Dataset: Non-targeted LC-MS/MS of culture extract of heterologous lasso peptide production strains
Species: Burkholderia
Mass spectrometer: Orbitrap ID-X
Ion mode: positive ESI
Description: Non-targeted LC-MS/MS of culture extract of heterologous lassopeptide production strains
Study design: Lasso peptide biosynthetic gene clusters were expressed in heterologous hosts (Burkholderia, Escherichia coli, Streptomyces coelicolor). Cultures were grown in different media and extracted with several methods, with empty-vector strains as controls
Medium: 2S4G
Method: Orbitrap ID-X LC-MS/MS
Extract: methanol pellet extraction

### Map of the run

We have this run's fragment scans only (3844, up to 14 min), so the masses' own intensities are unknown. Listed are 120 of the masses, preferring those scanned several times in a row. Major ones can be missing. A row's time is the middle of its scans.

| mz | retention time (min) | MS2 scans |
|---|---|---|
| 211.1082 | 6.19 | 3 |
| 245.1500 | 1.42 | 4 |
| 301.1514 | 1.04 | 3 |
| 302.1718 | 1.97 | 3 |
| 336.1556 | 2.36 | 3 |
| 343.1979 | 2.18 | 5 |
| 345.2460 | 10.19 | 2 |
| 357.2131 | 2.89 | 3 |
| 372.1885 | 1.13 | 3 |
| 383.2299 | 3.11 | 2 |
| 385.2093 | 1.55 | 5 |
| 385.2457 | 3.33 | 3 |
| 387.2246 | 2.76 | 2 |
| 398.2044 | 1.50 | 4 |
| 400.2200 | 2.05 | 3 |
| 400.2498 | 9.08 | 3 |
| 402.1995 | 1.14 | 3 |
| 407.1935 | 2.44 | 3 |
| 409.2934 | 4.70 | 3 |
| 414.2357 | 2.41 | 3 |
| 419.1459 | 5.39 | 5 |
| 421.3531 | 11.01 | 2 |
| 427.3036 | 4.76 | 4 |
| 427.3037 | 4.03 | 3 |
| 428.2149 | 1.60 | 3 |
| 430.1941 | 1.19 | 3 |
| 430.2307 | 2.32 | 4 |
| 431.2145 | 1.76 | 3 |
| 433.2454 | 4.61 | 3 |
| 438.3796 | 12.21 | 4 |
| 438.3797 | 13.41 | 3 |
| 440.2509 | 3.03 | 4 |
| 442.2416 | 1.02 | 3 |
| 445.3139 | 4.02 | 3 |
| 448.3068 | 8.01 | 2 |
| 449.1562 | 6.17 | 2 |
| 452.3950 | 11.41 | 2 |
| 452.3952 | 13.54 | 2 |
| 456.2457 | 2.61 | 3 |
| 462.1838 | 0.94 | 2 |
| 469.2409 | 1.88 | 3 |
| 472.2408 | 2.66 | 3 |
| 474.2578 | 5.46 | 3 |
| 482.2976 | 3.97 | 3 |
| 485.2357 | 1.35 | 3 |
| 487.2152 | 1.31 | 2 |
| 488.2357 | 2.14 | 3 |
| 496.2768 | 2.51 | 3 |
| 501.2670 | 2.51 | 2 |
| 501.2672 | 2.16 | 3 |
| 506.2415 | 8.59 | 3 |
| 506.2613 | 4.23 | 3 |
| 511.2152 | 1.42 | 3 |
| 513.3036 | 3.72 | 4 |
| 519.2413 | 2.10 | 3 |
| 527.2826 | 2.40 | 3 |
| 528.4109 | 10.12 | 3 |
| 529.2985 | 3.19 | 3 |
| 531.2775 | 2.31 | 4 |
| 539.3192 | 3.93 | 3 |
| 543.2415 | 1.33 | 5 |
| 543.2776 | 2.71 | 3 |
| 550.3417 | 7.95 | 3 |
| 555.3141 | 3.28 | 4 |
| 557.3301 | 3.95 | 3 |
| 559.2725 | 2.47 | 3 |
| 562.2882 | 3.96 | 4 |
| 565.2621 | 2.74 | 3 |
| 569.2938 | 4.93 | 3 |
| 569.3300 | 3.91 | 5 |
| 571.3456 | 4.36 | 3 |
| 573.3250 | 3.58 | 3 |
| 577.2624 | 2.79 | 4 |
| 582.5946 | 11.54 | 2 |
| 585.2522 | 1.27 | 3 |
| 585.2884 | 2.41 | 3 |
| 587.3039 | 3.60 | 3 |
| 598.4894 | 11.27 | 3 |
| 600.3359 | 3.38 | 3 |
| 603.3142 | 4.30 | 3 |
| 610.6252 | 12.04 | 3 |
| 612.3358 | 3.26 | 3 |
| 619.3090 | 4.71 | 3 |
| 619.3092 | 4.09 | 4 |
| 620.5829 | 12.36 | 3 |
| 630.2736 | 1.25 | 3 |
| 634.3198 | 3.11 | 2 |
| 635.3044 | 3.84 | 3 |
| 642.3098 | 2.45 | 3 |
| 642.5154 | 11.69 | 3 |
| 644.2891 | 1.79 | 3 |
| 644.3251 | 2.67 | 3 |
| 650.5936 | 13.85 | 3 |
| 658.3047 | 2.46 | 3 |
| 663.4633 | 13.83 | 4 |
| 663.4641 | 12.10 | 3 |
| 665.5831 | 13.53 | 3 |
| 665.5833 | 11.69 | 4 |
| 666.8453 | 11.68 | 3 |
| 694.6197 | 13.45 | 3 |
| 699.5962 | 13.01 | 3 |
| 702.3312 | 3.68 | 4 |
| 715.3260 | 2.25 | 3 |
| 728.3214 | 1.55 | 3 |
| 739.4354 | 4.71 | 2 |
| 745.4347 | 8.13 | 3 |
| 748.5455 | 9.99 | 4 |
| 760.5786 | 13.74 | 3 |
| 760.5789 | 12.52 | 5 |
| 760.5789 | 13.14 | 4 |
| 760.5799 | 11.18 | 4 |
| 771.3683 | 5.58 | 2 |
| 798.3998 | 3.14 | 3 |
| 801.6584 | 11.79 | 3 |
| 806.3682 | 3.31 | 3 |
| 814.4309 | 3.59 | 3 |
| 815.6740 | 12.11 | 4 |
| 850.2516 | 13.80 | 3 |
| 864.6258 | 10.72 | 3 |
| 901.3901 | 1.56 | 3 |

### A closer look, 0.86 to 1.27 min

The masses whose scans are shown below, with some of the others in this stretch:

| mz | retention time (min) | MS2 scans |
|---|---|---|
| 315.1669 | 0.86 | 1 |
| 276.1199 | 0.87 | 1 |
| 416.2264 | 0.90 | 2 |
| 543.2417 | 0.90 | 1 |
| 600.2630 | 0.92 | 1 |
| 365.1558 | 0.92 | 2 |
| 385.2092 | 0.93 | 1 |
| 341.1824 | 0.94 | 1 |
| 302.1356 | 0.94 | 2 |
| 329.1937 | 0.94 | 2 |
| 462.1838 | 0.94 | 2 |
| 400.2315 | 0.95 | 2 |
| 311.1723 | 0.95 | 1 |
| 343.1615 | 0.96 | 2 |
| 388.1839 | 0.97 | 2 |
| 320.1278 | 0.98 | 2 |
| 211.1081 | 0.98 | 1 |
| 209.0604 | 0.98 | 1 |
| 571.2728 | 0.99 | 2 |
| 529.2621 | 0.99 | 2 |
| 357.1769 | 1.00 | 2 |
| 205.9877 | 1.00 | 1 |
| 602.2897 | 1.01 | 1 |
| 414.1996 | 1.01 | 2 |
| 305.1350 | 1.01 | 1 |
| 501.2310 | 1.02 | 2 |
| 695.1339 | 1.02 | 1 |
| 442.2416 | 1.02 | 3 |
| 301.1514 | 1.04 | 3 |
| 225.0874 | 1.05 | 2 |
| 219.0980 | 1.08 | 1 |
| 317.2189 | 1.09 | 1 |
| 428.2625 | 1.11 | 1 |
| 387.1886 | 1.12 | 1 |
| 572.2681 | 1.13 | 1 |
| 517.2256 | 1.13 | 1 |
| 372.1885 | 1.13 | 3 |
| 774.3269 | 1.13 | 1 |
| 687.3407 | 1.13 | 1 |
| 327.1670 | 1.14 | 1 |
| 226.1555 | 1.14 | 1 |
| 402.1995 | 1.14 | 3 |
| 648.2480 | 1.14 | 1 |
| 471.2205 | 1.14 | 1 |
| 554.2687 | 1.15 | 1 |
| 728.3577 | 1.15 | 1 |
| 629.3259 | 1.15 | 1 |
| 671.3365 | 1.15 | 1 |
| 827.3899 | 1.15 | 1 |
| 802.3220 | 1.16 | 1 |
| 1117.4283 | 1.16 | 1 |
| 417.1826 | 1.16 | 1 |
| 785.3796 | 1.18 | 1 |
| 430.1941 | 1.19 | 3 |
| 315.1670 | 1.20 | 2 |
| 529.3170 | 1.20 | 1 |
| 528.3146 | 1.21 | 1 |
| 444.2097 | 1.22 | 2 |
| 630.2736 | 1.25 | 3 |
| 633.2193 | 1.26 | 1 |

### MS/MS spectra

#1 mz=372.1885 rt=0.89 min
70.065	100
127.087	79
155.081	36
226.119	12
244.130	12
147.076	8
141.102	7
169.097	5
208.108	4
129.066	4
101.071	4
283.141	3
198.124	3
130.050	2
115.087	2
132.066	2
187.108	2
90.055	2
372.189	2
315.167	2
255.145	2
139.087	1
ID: C15H26N5O6+; most likely C15H25N5O6 as [M+H]+. No structure assigned. Estimated probability 1.00. Likely class: Polypeptides.
Possible structures for C15H25N5O6 [M+H]+ (probability): CC(NC(=O)CNC(=O)C(C)NC(=O)C1CCCN1C(=O)CN)C(=O)O, p=47%; something else, p=53%
Peak assignments: 372.189 = precursor; 244.130 = C10H18N3O4+; 226.119 = C10H16N3O3+; 208.108 = C10H14N3O2+; 169.097 = C8H13N2O2+; 155.081 = C7H11N2O2+; 147.076 = C5H11N2O3+; 141.102 = C7H13N2O+; 127.087 = C6H11N2O+; 70.065 = C4H8N+

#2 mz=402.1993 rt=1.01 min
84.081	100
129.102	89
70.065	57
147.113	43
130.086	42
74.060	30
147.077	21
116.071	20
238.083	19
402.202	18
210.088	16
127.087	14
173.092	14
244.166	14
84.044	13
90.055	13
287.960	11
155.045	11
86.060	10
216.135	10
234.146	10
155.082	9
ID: Best ion formula, uncertain: C16H28N5O7+. Estimated probability 0.52.
Peak assignments: 402.202 = precursor; 244.166 = C11H22N3O3+; 238.083 = C10H12N3O4+; 234.146 = C9H20N3O4+; 216.135 = C9H18N3O3+; 210.088 = C9H12N3O3+; 173.092 = C7H13N2O3+; 155.082 = C7H11N2O2+; 155.045 = C6H7N2O3+; 147.113 = C6H15N2O2+; 147.077 = C5H11N2O3+; 130.086 = C6H12NO2+; 129.102 = C6H13N2O+; 127.087 = C6H11N2O+; 116.071 = C5H10NO2+; 90.055 = C3H8NO2+; 86.060 = C4H8NO+; 84.081 = C5H10N+; 84.044 = C4H6NO+; 74.060 = C3H8NO+; 70.065 = C4H8N+

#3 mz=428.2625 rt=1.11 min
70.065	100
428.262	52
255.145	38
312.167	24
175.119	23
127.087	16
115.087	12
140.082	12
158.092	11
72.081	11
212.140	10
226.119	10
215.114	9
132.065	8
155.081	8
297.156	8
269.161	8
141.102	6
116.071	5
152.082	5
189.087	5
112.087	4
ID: C18H34N7O5+; most likely C18H33N7O5 as [M+H]+. No structure assigned. Estimated probability 0.94. Likely class: Polypeptides.
Possible structures for C18H33N7O5 [M+H]+ (probability): CC(C)C(N)C(=O)NCC(=O)N1CCCC1C(=O)NC(CCCNC(=N)N)C(=O)O (in silico), p=11%; something else, p=89%
Peak assignments: 428.262 = precursor; 312.167 = C13H22N5O4+; 297.156 = C13H21N4O4+; 269.161 = C12H21N4O3+; 255.145 = C11H19N4O3+; 226.119 = C10H16N3O3+; 215.114 = C8H15N4O3+; 212.140 = C10H18N3O2+; 189.087 = C7H13N2O4+; 175.119 = C6H15N4O2+; 158.092 = C6H12N3O2+; 155.081 = C7H11N2O2+; 152.082 = C7H10N3O+; 141.102 = C7H13N2O+; 140.082 = C6H10N3O+; 132.065 = C5H10NO3+; 127.087 = C6H11N2O+; 116.071 = C5H10NO2+; 115.087 = C5H11N2O+; 112.087 = C5H10N3+; 72.081 = C4H10N+; 70.065 = C4H8N+

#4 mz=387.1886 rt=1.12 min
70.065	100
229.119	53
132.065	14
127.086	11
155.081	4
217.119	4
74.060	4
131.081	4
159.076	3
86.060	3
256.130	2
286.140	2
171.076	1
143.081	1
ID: Best ion formula, uncertain: C16H27N4O7+. Estimated probability 0.51.
Peak assignments: 229.119 = C10H17N2O4+; 155.081 = C7H11N2O2+; 132.065 = C5H10NO3+; 127.086 = C6H11N2O+; 70.065 = C4H8N+

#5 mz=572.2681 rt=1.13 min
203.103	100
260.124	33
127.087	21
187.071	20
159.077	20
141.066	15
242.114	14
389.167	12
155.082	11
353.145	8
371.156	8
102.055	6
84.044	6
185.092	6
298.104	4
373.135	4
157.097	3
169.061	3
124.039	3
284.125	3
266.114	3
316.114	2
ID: Best ion formula, uncertain: C23H38N7O10+. Estimated probability 0.59.
Possible structures for C23H37N7O10 [M+H]+ (probability): CC(NC(=O)CNC(=O)C(CO)NC(=O)C1CCCN1C(=O)CN)C(=O)N1CCCC1C(=O)NC(CO)C(=O)O, p=14%; NC(=O)CCC(NC(=O)CNC(=O)C(N)CO)C(=O)N1CCCC1C(=O)N1CCCC1C(=O)NC(CO)C(=O)O, p=4%; something else, p=82%
Peak assignments: 389.167 = C15H25N4O8+; 371.156 = C15H23N4O7+; 260.124 = C10H18N3O5+; 242.114 = C10H16N3O4+; 203.103 = C8H15N2O4+; 187.071 = C7H11N2O4+; 185.092 = C8H13N2O3+; 159.077 = C6H11N2O3+; 155.082 = C7H11N2O2+; 141.066 = C6H9N2O2+; 127.087 = C6H11N2O+; 102.055 = C4H8NO2+; 84.044 = C4H6NO+

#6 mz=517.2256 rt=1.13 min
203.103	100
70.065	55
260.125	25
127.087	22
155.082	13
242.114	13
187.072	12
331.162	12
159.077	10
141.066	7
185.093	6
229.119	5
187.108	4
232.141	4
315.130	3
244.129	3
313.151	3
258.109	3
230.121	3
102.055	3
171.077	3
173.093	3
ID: By mass alone: 159.077 C6H11N2O3+, 155.082 C7H11N2O2+, 141.066 C6H9N2O2+, 127.087 C6H11N2O+, 70.065 C4H8N+. Possible markers: 70.065 (proline immonium).

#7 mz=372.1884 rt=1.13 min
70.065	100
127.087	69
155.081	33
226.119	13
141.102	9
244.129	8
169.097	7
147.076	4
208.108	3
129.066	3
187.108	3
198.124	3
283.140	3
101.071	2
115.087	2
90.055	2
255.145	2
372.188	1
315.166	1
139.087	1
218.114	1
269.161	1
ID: C15H26N5O6+; most likely C15H25N5O6 as [M+H]+. No structure assigned. Estimated probability 1.00. Likely class: Polypeptides.
Possible structures for C15H25N5O6 [M+H]+ (probability): CC(NC(=O)CNC(=O)C(C)NC(=O)C1CCCN1C(=O)CN)C(=O)O, p=47%; something else, p=53%
Peak assignments: 372.188 = precursor; 244.129 = C10H18N3O4+; 226.119 = C10H16N3O3+; 169.097 = C8H13N2O2+; 155.081 = C7H11N2O2+; 141.102 = C7H13N2O+; 127.087 = C6H11N2O+; 70.065 = C4H8N+

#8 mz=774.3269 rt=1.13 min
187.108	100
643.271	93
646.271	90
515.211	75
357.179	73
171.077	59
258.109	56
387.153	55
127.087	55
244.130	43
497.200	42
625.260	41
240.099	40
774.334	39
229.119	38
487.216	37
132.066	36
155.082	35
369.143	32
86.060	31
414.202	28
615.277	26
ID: By mass alone: 171.077 C7H11N2O3+, 155.082 C7H11N2O2+, 132.066 C5H10NO3+, 127.087 C6H11N2O+, 86.060 C4H8NO+.

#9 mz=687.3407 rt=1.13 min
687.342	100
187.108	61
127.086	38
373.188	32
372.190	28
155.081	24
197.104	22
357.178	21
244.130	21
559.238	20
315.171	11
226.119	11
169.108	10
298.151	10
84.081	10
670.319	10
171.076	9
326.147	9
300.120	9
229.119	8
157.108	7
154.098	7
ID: By mass alone: 171.076 C7H11N2O3+, 169.108 C7H13N4O+, 157.108 C6H13N4O+, 155.081 C7H11N2O2+, 154.098 C7H12N3O+, 127.086 C6H11N2O+, 84.081 C5H10N+. Possible markers: 84.081 (lysine or pipecolate immonium).

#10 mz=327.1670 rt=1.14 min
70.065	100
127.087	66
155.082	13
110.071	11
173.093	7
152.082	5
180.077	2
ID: C14H23N4O5+; most likely C14H22N4O5 as [M+H]+. No structure assigned. Estimated probability 0.99. Likely class: Polypeptides.
Possible structures for C14H22N4O5 [M+H]+ (probability): NCC(=O)N1CCCC1C(=O)N1CCCC1C(=O)NCC(=O)O (in silico), p=15%; something else, p=85%
Peak assignments: 173.093 = C7H13N2O3+; 155.082 = C7H11N2O2+; 152.082 = C7H10N3O+; 127.087 = C6H11N2O+; 110.071 = C5H8N3+; 70.065 = C4H8N+

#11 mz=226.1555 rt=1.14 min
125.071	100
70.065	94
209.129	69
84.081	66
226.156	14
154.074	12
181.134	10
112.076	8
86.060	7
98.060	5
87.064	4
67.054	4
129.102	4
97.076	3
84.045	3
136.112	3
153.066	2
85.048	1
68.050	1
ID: Ion formula C11H20N3O2+; adduct and structure open. Estimated probability 0.99. Likely class: Carboxylic acids and derivatives. Possibly formed in the source.
Peak assignments: 226.156 = precursor; 209.129 = C11H17N2O2+; 181.134 = C10H17N2O+; 154.074 = C7H10N2O2+•; 125.071 = C6H9N2O+; 112.076 = C6H10NO+; 98.060 = C5H8NO+; 86.060 = C4H8NO+; 84.081 = C5H10N+; 70.065 = C4H8N+

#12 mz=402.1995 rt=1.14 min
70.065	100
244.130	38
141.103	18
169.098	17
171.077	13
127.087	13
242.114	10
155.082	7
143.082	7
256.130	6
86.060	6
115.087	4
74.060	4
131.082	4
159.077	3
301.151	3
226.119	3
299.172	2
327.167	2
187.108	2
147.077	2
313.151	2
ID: C16H28N5O7+; most likely C16H27N5O7 as [M+H]+. No structure assigned. Estimated probability 0.97. Likely class: Polypeptides.
Peak assignments: 256.130 = C11H18N3O4+; 244.130 = C10H18N3O4+; 242.114 = C10H16N3O4+; 171.077 = C7H11N2O3+; 169.098 = C8H13N2O2+; 155.082 = C7H11N2O2+; 143.082 = C6H11N2O2+; 141.103 = C7H13N2O+; 127.087 = C6H11N2O+; 115.087 = C5H11N2O+; 86.060 = C4H8NO+; 74.060 = C3H8NO+; 70.065 = C4H8N+

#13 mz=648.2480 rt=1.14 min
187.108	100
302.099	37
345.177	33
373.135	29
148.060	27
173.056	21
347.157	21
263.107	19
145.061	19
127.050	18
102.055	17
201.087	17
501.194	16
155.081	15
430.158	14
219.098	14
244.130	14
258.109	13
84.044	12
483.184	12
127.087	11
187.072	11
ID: By mass alone: 173.056 C6H9N2O4+, 155.081 C7H11N2O2+, 148.060 C5H10NO4+, 145.061 C5H9N2O3+, 127.087 C6H11N2O+, 127.050 C5H7N2O2+, 102.055 C4H8NO2+, 84.044 C4H6NO+.

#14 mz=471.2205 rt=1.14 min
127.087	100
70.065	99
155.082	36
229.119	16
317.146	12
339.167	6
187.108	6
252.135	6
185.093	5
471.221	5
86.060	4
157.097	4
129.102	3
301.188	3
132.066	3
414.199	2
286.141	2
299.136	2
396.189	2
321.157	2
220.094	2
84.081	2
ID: C19H31N6O8+; most likely C19H30N6O8 as [M+H]+. No structure assigned. Estimated probability 0.70.
Possible structures for C19H30N6O8 [M+H]+ (probability): Antiarrhythmic peptide, CC(NC(=O)CNC(=O)C1CC(O)CN1C(=O)C1CCCN1C(=O)CN)C(=O)NCC(=O)O, p=38%; NCC(=O)N1CCCC1C(=O)N1CCCC1C(=O)NC(CC(N)=O)C(=O)NC(CO)C(=O)O (in silico), p=3%; something else, p=59%
Peak assignments: 471.221 = precursor; 339.167 = C15H23N4O5+; 317.146 = C12H21N4O6+; 252.135 = C12H18N3O3+; 187.108 = C8H15N2O3+; 185.093 = C8H13N2O3+; 155.082 = C7H11N2O2+; 127.087 = C6H11N2O+; 70.065 = C4H8N+

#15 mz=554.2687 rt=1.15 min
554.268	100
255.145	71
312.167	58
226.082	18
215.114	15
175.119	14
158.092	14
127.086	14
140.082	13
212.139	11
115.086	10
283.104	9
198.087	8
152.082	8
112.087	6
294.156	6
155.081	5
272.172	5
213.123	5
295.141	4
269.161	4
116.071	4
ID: Formula candidates: C21H40N5O12+ 0.20. By mass alone: 158.092 C6H12N3O2+, 155.081 C7H11N2O2+, 152.082 C7H10N3O+, 140.082 C6H10N3O+, 127.086 C6H11N2O+, 116.071 C5H10NO2+, 115.086 C5H11N2O+, 112.087 C5H10N3+.

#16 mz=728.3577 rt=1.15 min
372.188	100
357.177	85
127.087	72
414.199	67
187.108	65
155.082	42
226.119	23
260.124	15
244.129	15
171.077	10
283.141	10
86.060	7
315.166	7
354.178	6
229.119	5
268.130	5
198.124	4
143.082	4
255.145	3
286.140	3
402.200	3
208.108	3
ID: Formula candidates: C29H54N5O16+ 0.10. By mass alone: 171.077 C7H11N2O3+, 155.082 C7H11N2O2+, 127.087 C6H11N2O+, 86.060 C4H8NO+.

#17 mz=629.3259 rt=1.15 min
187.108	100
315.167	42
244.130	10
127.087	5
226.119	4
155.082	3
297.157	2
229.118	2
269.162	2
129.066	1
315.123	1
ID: C26H45N8O10+; most likely C13H22N4O5 as [2M+H]+. No structure assigned. Estimated probability 0.86. Likely class: Polypeptides. Another ion of the same compound would help confirm this.
Peak assignments: 187.108 = C8H15N2O3+; 127.087 = C6H11N2O+

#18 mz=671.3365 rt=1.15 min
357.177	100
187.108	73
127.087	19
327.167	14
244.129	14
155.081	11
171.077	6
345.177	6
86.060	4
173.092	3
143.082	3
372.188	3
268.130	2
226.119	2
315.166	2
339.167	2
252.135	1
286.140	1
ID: By mass alone: 171.077 C7H11N2O3+, 155.081 C7H11N2O2+, 127.087 C6H11N2O+.

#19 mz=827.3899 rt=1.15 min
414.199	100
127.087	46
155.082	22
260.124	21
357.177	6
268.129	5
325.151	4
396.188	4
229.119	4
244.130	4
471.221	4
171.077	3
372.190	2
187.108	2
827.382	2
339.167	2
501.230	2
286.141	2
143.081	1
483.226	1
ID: C34H55N10O14+; most likely C17H27N5O7 as [2M+H]+. No structure assigned. Estimated probability 0.85. Likely class: Polypeptides. Another ion of the same compound would help confirm this.
Peak assignments: 827.382 = precursor; 268.129 = C12H18N3O4+; 155.082 = C7H11N2O2+; 127.087 = C6H11N2O+

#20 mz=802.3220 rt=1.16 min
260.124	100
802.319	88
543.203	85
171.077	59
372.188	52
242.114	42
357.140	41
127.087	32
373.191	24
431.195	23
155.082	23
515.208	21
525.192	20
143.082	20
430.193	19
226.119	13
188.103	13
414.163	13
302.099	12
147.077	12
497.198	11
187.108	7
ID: By mass alone: 171.077 C7H11N2O3+, 155.082 C7H11N2O2+, 147.077 C5H11N2O3+, 143.082 C6H11N2O2+, 127.087 C6H11N2O+.

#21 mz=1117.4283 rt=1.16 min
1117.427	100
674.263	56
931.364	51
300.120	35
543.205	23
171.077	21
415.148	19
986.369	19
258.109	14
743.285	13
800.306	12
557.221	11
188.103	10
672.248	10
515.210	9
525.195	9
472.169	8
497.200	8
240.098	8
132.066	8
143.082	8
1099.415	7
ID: Mass differences fit H2O to 1099.415. By mass alone: 171.077 C7H11N2O3+, 143.082 C6H11N2O2+, 132.066 C5H10NO3+.

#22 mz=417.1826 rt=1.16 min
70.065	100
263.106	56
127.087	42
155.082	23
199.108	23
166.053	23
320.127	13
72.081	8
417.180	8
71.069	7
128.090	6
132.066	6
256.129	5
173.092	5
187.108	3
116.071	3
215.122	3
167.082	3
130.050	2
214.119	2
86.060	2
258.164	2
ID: By mass alone: 155.082 C7H11N2O2+, 132.066 C5H10NO3+, 127.087 C6H11N2O+, 72.081 C4H10N+, 70.065 C4H8N+. Possible markers: 70.065 (proline immonium).

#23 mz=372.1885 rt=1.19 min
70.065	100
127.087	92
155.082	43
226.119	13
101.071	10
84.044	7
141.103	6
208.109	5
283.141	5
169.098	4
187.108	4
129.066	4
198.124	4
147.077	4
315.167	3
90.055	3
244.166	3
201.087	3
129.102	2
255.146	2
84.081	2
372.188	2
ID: C15H26N5O6+; most likely C15H25N5O6 as [M+H]+. No structure assigned. Estimated probability 0.99. Likely class: Polypeptides.
Possible structures for C15H25N5O6 [M+H]+ (probability): CC(NC(=O)CNC(=O)C(C)NC(=O)C1CCCN1C(=O)CN)C(=O)O, p=47%; something else, p=53%
Peak assignments: 372.188 = precursor; 283.141 = C12H19N4O4+; 226.119 = C10H16N3O3+; 208.109 = C10H14N3O2+; 169.098 = C8H13N2O2+; 155.082 = C7H11N2O2+; 141.103 = C7H13N2O+; 127.087 = C6H11N2O+; 101.071 = C4H9N2O+; 84.044 = C4H6NO+; 70.065 = C4H8N+

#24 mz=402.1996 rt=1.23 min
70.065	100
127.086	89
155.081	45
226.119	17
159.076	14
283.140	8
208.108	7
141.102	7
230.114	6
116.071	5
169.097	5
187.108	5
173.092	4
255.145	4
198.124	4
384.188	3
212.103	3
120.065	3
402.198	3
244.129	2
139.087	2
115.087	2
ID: C16H28N5O7+; most likely C16H27N5O7 as [M+H]+. No structure assigned. Estimated probability 0.83. Likely class: Polypeptides.
Possible structures for C16H27N5O7 [M+H]+ (probability): CC(NC(=O)C1CCCN1C(=O)CN)C(=O)NCC(=O)NC(C(=O)O)C(C)O (in silico), p=15%; something else, p=85%
Peak assignments: 402.198 = precursor; 283.140 = C12H19N4O4+; 230.114 = C9H16N3O4+; 226.119 = C10H16N3O3+; 208.108 = C10H14N3O2+; 187.108 = C8H15N2O3+; 169.097 = C8H13N2O2+; 159.076 = C6H11N2O3+; 155.081 = C7H11N2O2+; 141.102 = C7H13N2O+; 127.086 = C6H11N2O+; 116.071 = C5H10NO2+; 70.065 = C4H8N+

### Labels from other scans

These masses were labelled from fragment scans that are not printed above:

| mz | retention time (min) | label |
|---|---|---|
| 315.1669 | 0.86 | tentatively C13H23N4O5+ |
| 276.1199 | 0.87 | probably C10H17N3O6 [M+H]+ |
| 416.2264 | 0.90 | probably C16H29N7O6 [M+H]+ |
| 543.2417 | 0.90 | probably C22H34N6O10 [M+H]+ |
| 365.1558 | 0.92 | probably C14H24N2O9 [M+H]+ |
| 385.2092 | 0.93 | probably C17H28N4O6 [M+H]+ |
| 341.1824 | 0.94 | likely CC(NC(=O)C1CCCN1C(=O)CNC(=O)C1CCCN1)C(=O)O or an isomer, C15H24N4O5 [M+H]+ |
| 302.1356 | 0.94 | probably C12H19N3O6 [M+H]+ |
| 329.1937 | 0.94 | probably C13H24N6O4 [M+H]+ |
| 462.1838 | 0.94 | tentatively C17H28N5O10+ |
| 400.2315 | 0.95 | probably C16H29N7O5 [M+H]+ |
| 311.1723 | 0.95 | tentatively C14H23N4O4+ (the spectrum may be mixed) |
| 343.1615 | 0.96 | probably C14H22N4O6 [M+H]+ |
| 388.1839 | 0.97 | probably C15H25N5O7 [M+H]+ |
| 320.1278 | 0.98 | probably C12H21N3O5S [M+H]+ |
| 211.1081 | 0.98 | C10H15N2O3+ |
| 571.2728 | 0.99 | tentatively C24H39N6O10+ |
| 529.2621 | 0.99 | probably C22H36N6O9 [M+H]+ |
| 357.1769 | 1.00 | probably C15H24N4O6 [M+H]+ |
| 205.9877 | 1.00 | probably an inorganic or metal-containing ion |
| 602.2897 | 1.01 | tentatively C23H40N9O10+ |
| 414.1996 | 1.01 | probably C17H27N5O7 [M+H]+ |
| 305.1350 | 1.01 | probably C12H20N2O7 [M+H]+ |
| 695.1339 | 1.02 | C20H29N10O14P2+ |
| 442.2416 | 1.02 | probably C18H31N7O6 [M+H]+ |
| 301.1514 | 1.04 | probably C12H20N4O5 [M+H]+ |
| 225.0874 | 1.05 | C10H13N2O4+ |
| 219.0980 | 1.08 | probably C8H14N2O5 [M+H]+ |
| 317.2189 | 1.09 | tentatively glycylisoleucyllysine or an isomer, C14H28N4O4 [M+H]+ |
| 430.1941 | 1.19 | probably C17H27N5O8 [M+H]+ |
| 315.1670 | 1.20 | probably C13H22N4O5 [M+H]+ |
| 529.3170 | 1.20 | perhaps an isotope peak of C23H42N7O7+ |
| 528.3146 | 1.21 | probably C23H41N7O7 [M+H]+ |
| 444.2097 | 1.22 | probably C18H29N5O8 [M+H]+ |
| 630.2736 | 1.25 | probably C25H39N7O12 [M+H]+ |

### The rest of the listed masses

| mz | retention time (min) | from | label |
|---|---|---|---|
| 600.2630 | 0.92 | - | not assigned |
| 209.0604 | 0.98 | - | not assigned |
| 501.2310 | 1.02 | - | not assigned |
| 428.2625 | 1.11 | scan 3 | probably C18H33N7O5 [M+H]+ |
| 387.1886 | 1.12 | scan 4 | tentatively C16H27N4O7+ |
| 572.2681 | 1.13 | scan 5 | tentatively C23H38N7O10+ |
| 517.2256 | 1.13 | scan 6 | not assigned |
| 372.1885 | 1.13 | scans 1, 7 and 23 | probably C15H25N5O6 [M+H]+ |
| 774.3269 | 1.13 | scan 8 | not assigned |
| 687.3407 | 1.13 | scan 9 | not assigned |
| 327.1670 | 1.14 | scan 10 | probably C14H22N4O5 [M+H]+ |
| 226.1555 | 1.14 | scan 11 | C11H20N3O2+ |
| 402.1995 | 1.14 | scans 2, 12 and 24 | probably C16H27N5O7 [M+H]+ |
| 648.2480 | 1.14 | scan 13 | not assigned |
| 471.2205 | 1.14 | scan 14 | probably C19H30N6O8 [M+H]+ |
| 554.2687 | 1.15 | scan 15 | not assigned |
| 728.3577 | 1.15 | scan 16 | not assigned |
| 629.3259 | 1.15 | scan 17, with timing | probably [2M+H]+ of the molecule that gives 315.1670 (C13H22N4O5) |
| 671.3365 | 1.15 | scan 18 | not assigned |
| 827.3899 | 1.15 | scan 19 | probably C17H27N5O7 [2M+H]+ |
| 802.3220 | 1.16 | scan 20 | not assigned |
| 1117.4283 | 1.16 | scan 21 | not assigned |
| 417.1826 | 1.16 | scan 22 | not assigned |
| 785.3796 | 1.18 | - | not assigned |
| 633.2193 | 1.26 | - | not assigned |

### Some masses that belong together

- At 1.20 min, 2 masses probably come from one molecule, C13H22N4O5: 315.1670 [M+H]+ and 629.3259 [2M+H]+.